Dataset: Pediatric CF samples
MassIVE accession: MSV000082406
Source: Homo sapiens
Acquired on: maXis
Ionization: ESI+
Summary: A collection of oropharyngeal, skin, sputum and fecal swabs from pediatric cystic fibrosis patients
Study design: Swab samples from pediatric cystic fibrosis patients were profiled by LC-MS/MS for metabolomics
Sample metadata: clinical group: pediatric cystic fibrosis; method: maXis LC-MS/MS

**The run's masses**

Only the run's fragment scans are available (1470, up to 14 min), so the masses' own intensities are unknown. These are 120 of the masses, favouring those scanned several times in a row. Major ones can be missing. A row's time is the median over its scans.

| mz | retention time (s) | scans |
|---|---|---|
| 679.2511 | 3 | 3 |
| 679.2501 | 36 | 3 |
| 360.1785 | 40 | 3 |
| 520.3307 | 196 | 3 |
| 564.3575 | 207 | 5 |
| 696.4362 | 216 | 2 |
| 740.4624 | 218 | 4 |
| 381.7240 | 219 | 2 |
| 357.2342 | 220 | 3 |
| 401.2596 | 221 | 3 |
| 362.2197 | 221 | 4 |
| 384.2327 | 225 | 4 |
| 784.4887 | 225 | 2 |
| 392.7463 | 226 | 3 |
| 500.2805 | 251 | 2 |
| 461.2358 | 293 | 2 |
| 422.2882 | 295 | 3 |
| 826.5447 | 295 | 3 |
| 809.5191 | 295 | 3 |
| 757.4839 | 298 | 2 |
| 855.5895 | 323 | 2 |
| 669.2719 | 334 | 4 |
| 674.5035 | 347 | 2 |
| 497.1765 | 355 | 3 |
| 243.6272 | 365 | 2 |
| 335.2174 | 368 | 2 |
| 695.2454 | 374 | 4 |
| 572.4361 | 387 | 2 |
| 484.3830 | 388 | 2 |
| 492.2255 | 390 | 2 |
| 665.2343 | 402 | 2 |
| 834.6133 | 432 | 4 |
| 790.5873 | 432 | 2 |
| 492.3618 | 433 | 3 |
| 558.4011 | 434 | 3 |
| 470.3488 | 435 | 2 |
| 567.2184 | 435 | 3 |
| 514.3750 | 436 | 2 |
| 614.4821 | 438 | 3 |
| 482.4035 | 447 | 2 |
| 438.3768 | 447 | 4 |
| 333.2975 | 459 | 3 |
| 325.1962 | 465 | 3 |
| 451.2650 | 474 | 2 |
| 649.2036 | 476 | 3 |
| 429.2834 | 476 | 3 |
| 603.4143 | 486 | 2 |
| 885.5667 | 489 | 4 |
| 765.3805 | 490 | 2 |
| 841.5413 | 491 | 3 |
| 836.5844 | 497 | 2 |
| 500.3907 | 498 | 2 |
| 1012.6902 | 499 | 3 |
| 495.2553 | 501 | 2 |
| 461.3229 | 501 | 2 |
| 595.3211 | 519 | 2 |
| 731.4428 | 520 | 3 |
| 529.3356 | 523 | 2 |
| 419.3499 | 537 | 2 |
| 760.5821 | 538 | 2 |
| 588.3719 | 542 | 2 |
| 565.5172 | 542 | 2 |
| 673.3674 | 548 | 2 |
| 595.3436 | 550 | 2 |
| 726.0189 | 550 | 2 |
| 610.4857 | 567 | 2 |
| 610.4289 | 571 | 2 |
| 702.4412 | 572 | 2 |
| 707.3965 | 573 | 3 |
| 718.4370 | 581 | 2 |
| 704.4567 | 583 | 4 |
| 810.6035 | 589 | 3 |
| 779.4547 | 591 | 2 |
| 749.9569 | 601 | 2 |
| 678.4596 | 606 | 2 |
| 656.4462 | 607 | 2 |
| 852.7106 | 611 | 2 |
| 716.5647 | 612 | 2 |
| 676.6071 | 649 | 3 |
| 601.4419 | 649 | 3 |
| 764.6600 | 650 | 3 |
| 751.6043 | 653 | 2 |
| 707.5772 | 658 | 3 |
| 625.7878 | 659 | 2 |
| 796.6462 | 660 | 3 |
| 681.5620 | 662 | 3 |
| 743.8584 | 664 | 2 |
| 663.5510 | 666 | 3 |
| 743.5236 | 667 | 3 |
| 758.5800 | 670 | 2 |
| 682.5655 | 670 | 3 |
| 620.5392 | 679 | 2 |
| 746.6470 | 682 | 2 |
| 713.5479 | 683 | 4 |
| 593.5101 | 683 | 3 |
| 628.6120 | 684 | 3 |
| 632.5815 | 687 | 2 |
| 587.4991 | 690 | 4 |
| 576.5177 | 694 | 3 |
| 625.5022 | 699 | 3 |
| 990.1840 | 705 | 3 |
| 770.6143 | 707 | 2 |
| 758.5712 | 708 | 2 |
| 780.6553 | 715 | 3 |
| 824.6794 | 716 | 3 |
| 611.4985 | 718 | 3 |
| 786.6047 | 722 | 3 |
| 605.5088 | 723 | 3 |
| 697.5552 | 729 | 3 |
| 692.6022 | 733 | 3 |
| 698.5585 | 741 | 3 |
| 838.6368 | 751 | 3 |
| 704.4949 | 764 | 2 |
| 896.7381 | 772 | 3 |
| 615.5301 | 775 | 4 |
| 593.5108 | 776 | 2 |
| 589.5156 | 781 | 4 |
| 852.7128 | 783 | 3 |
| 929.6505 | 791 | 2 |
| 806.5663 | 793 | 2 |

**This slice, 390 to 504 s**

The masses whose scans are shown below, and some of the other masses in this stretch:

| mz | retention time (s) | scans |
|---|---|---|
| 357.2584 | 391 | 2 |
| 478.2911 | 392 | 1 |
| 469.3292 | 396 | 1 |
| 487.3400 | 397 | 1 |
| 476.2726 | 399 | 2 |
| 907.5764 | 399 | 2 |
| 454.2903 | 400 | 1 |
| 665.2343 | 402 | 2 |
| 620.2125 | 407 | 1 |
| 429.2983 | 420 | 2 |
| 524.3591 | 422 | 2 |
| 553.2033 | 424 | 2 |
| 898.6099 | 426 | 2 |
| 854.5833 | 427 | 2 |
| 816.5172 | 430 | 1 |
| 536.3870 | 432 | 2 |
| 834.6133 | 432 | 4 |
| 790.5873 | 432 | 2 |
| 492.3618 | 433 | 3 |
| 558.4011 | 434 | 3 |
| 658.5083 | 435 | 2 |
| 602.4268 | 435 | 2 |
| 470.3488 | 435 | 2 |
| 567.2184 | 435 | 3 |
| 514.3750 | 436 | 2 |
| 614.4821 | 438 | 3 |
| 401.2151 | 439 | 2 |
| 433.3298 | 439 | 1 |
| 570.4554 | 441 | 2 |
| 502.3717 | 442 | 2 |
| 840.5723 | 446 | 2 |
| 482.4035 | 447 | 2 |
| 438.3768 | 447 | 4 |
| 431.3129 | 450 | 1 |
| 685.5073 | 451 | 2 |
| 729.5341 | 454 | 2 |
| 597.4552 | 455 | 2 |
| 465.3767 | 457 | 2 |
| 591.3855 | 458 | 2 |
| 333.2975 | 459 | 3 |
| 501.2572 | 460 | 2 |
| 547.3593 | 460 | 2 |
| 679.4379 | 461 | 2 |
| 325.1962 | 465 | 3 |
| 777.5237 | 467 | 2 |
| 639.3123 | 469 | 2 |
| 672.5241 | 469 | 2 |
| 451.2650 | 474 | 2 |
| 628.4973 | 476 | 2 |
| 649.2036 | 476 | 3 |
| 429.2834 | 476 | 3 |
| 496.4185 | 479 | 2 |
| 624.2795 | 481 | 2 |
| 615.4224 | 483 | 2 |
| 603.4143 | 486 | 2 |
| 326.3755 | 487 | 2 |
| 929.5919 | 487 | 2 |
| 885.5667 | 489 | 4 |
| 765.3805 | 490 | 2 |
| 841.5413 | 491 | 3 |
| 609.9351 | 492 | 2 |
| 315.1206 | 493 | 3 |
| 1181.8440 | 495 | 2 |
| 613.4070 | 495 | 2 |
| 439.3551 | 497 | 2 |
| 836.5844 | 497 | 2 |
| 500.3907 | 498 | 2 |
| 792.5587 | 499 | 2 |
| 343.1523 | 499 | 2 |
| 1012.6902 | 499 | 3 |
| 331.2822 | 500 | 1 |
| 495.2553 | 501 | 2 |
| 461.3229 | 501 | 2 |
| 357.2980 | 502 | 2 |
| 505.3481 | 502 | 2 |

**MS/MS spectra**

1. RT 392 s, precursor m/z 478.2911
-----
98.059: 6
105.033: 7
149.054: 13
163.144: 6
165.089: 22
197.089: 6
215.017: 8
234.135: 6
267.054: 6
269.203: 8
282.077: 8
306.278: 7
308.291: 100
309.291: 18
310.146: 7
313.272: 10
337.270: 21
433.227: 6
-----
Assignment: The ion is C23H45NO7P+. A better scan would help confirm this.

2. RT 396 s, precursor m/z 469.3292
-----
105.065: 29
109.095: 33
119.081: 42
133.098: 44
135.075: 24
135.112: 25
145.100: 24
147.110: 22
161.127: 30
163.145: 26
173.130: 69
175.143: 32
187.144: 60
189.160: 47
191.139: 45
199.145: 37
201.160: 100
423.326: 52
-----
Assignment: The ion is C30H45O4+. Some main peaks are unassigned, so the spectrum may be mixed.

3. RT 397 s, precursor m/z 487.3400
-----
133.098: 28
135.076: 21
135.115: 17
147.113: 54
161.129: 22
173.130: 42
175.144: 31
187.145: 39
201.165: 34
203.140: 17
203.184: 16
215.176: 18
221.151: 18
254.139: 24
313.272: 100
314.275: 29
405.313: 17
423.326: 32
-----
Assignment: Likely formula C30H46O5 ([M+H]+, ion C30H47O5+). Some main peaks are unassigned, so the spectrum may be mixed.

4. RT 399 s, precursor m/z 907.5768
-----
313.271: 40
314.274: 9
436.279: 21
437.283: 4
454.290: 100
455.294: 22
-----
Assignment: The ion is C42H89N2O14P2+. Estimated probability 1.00.
Assigned peaks: 436.279 = C21H43NO6P+

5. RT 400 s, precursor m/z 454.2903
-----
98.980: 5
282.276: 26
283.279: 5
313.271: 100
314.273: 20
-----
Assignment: [M+H]+ of LPE 16:0, C21H44NO7P (rule-based lipid annotation). Branching and the place of the chain on the backbone are not determined.

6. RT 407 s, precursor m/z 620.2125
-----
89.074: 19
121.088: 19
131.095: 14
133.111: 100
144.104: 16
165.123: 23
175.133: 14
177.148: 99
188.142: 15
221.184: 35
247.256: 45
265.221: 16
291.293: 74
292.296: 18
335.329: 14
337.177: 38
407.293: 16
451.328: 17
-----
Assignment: By mass alone: 165.123 C6H17N2O3+.

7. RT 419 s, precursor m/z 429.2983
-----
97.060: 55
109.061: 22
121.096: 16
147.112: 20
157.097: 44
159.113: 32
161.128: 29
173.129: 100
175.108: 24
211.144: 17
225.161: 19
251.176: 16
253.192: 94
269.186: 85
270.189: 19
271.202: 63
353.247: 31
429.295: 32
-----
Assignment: Best ion formula, uncertain: C27H41O4+. Some main peaks are unassigned, so the spectrum may be mixed.

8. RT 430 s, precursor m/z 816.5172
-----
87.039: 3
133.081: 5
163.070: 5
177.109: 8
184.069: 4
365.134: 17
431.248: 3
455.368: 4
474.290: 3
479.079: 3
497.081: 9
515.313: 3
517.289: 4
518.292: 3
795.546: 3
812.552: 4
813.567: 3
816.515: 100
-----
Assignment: Best ion formula, uncertain: C46H75NO9P+. A better scan would help confirm this.

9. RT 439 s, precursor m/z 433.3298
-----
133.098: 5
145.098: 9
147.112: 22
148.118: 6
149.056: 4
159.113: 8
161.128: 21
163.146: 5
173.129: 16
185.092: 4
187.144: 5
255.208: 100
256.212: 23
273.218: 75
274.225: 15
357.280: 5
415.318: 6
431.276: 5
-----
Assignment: By mass alone: 161.128 C7H17N2O2+, 147.112 C6H15N2O2+.

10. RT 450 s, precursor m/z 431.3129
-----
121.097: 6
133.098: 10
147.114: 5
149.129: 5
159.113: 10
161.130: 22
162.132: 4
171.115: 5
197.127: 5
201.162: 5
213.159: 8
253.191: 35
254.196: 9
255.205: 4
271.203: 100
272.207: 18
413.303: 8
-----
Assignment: Best ion formula, uncertain: C25H44NaO4+. Another ion of the same compound would help confirm this. Estimated probability 0.59.
Assigned peaks: 413.303 = C25H42NaO3+ (H2O lost); 271.203 = C17H28NaO+; 201.162 = C15H21+

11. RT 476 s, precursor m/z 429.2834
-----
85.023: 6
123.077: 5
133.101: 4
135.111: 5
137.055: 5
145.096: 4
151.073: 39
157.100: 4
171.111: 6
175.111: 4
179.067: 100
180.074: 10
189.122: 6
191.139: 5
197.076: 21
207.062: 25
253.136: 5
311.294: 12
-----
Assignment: Best ion formula, uncertain: C23H41O7+. A better scan would help confirm this. Some main peaks are unassigned, so the spectrum may be mixed.

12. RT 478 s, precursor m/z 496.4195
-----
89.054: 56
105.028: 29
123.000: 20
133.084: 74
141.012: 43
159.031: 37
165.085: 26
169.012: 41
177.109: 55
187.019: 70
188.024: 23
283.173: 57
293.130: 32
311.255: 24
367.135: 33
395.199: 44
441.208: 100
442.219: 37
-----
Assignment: Best ion formula, uncertain: C26H58NO7+. Some main peaks are unassigned, so the spectrum may be mixed.

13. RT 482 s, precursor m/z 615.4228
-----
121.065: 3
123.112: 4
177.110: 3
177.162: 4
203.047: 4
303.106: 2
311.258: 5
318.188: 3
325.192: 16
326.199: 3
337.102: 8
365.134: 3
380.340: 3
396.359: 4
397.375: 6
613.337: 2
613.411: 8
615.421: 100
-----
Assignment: Best ion formula, uncertain: C35H60NaO7+. A better scan would help confirm this.

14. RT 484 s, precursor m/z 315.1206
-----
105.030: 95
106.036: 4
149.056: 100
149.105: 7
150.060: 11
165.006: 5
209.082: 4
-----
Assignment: The ion is C18H19O5+. A better scan would help confirm this. Some main peaks are unassigned, so the spectrum may be mixed.

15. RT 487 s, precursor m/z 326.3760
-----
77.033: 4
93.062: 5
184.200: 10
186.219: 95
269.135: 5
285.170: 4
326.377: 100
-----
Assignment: Best ion formula, uncertain: C22H48N+.

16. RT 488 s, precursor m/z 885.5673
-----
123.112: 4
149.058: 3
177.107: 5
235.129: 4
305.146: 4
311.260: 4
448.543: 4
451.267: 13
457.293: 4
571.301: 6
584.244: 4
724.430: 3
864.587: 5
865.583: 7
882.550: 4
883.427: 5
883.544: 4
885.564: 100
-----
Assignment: Not annotated.

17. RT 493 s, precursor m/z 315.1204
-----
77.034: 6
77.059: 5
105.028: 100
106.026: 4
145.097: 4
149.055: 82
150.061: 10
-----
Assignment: The ion is C18H19O5+. A better scan would help confirm this. Some main peaks are unassigned, so the spectrum may be mixed.

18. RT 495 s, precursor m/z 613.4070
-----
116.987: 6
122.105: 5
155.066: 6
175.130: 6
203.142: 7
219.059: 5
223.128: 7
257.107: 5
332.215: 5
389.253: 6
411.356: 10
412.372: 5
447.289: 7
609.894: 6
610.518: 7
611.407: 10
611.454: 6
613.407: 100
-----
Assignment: Best ion formula, uncertain: C35H58NaO7+. A better scan would help confirm this.

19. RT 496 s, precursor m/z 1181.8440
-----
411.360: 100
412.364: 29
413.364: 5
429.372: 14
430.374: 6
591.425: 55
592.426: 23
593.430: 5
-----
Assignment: The ion is C70H117O14+. Estimated probability 0.92.
Assigned peaks: 429.372 = C29H49O2+; 411.360 = C29H47O+

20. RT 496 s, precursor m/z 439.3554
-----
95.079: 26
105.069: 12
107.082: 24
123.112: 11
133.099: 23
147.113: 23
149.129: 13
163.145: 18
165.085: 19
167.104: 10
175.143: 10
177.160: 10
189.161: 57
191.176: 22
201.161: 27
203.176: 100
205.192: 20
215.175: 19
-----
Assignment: The ion is C30H47O2+. Some main peaks are unassigned, so the spectrum may be mixed.

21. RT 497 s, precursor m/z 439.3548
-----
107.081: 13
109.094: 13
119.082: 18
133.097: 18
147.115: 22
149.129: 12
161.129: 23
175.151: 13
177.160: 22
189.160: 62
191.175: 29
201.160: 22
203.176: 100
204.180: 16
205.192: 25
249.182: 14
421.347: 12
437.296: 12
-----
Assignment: The ion is C30H47O2+. A better scan would help confirm this. Some main peaks are unassigned, so the spectrum may be mixed.

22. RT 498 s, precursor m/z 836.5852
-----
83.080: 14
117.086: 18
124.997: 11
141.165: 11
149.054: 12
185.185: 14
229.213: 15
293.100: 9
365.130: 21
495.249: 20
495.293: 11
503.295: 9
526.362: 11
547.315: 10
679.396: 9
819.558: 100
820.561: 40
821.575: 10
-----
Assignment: Neutral losses: NH3 to 819.558.

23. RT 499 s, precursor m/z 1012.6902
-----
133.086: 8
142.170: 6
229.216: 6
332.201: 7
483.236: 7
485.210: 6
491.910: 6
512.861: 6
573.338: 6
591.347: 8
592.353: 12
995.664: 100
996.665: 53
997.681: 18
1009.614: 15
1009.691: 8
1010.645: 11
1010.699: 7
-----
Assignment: Neutral losses: NH3 to 995.664. By mass alone: 133.086 C6H13O3+.

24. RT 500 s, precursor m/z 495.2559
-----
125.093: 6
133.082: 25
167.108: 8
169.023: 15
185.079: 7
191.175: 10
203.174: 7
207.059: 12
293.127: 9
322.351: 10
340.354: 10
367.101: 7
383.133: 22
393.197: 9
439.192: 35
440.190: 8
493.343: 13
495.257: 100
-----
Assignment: Best ion formula, uncertain: C24H40NaO9+. Another ion of the same compound would help confirm this.

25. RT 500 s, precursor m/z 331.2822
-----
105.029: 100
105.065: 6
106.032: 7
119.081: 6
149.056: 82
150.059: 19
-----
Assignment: The ion is C19H39O4+. A better scan would help confirm this. Some main peaks are unassigned, so the spectrum may be mixed.

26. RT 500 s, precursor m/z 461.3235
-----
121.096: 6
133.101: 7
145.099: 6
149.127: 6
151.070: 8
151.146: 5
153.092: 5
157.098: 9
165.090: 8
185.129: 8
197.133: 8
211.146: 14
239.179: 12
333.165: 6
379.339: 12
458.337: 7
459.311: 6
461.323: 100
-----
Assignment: Best ion formula, uncertain: C28H45O5+. A better scan would help confirm this.

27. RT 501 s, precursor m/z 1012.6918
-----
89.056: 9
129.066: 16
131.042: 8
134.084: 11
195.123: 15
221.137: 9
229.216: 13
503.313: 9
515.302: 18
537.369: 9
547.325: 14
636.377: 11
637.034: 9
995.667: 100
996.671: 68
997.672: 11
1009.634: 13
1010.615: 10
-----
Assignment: Neutral losses: NH3 to 995.667. By mass alone: 129.066 C5H9N2O2+.

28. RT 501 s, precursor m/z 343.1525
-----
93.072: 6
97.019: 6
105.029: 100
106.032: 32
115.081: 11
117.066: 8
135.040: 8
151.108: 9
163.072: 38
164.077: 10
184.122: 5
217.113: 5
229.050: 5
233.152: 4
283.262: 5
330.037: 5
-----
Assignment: The ion is C20H23O5+. Some main peaks are unassigned, so the spectrum may be mixed.

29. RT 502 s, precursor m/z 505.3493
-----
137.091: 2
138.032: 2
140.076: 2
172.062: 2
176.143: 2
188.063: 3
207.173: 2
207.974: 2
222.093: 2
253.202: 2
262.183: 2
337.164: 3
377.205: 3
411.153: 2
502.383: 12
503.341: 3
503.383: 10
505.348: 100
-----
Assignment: Best ion formula, uncertain: C30H49O6+. A better scan would help confirm this.

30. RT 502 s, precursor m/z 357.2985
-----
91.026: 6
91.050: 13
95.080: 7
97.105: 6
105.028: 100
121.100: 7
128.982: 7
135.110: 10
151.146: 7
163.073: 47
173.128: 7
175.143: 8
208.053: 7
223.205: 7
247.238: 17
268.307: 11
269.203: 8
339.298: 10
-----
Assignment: Best ion formula, uncertain: C21H41O4+. A better scan would help confirm this. Some main peaks are unassigned, so the spectrum may be mixed.

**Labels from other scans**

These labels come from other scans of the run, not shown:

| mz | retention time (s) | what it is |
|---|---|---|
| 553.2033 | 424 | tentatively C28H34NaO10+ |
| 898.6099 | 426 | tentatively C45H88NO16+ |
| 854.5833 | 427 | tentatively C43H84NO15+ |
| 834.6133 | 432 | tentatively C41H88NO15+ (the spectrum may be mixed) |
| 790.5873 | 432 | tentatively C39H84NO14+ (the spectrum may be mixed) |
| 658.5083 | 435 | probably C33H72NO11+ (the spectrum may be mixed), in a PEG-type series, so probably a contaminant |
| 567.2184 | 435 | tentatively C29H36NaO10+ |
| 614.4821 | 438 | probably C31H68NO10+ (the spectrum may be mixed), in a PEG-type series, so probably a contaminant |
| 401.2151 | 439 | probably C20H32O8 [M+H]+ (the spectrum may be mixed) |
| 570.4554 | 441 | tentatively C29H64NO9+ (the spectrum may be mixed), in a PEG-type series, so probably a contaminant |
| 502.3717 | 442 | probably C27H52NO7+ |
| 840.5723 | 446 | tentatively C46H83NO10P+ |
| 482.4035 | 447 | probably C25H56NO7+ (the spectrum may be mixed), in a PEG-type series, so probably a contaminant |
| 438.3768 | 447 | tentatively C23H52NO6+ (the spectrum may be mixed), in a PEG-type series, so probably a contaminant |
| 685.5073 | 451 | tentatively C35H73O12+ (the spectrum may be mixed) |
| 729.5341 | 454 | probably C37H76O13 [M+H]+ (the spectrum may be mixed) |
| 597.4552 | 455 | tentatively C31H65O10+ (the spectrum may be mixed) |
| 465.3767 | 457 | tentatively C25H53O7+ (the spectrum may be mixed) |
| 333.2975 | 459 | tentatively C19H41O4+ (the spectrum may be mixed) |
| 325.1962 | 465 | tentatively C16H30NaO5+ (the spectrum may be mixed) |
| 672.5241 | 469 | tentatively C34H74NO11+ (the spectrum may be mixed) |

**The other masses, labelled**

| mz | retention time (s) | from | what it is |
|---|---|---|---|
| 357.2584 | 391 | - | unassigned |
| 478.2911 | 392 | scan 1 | probably C23H45NO7P+ |
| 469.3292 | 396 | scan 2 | probably C30H45O4+ (the spectrum may be mixed) |
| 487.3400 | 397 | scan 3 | probably C30H46O5 [M+H]+ (the spectrum may be mixed) |
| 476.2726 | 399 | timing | probably [M+Na]+ of the molecule that gives 454.2903 (LPE 16:0) |
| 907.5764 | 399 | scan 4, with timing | probably [2M+H]+ of the molecule that gives 454.2903 (LPE 16:0) |
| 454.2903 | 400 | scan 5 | LPE 16:0, C21H44NO7P [M+H]+ |
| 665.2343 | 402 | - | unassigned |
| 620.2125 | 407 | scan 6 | unassigned |
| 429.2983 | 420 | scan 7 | tentatively C27H41O4+ (the spectrum may be mixed) |
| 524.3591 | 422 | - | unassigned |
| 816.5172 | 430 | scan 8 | tentatively C46H75NO9P+ |
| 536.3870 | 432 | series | probably a PEG-type polymer or detergent, one of a series 44.026 Da apart in neutral mass |
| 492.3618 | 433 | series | probably a PEG-type polymer or detergent, one of a series 44.026 Da apart in neutral mass |
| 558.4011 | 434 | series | probably a PEG-type polymer or detergent, one of a series 44.026 Da apart in neutral mass |
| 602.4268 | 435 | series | probably a PEG-type polymer or detergent, one of a series 44.026 Da apart in neutral mass |
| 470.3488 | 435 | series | probably a PEG-type polymer or detergent, one of a series 44.026 Da apart in neutral mass |
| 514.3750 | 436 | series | probably a PEG-type polymer or detergent, one of a series 44.026 Da apart in neutral mass |
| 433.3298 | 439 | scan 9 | unassigned |
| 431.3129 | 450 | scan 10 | tentatively C25H44NaO4+ |
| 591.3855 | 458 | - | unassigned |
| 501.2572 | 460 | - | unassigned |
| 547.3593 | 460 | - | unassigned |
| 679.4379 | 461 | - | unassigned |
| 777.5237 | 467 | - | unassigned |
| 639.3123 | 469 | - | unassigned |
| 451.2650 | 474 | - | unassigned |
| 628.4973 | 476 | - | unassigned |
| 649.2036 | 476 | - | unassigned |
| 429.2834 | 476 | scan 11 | tentatively C23H41O7+ (the spectrum may be mixed) |
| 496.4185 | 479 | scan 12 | tentatively C26H58NO7+ (the spectrum may be mixed) |
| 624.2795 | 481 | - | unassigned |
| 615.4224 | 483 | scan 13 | tentatively C35H60NaO7+ |
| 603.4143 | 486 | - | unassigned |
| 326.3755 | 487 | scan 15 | tentatively C22H48N+ |
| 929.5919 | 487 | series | probably a PEG-type polymer or detergent, one of a series 44.026 Da apart in neutral mass |
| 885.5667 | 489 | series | probably a PEG-type polymer or detergent, one of a series 44.026 Da apart in neutral mass |
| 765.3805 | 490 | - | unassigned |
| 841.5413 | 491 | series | probably a PEG-type polymer or detergent, one of a series 44.026 Da apart in neutral mass |
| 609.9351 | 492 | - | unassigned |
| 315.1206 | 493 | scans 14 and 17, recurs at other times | probably C18H19O5+ (the spectrum may be mixed) (perhaps background, or a peak's tail) |
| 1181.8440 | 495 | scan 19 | C70H117O14+ |
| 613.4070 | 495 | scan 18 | tentatively C35H58NaO7+ |
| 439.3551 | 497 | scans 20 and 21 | probably C30H47O2+ (the spectrum may be mixed) |
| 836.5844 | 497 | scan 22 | unassigned |
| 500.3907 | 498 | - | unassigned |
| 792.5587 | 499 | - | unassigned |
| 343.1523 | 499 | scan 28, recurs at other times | probably C20H23O5+ (the spectrum may be mixed) (perhaps background, or a peak's tail) |
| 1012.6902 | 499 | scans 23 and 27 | unassigned |
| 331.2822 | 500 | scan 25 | probably C19H39O4+ (the spectrum may be mixed) |
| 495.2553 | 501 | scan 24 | tentatively C24H40NaO9+ |
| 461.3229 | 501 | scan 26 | tentatively C28H45O5+ |
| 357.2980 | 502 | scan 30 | tentatively C21H41O4+ (the spectrum may be mixed) |
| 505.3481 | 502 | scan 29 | tentatively C30H49O6+ |

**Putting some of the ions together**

- At 400 s, 3 masses probably come from one molecule, LPE 16:0 (C21H44NO7P): 454.2903 [M+H]+, 476.2726 [M+Na]+ and 907.5764 [2M+H]+.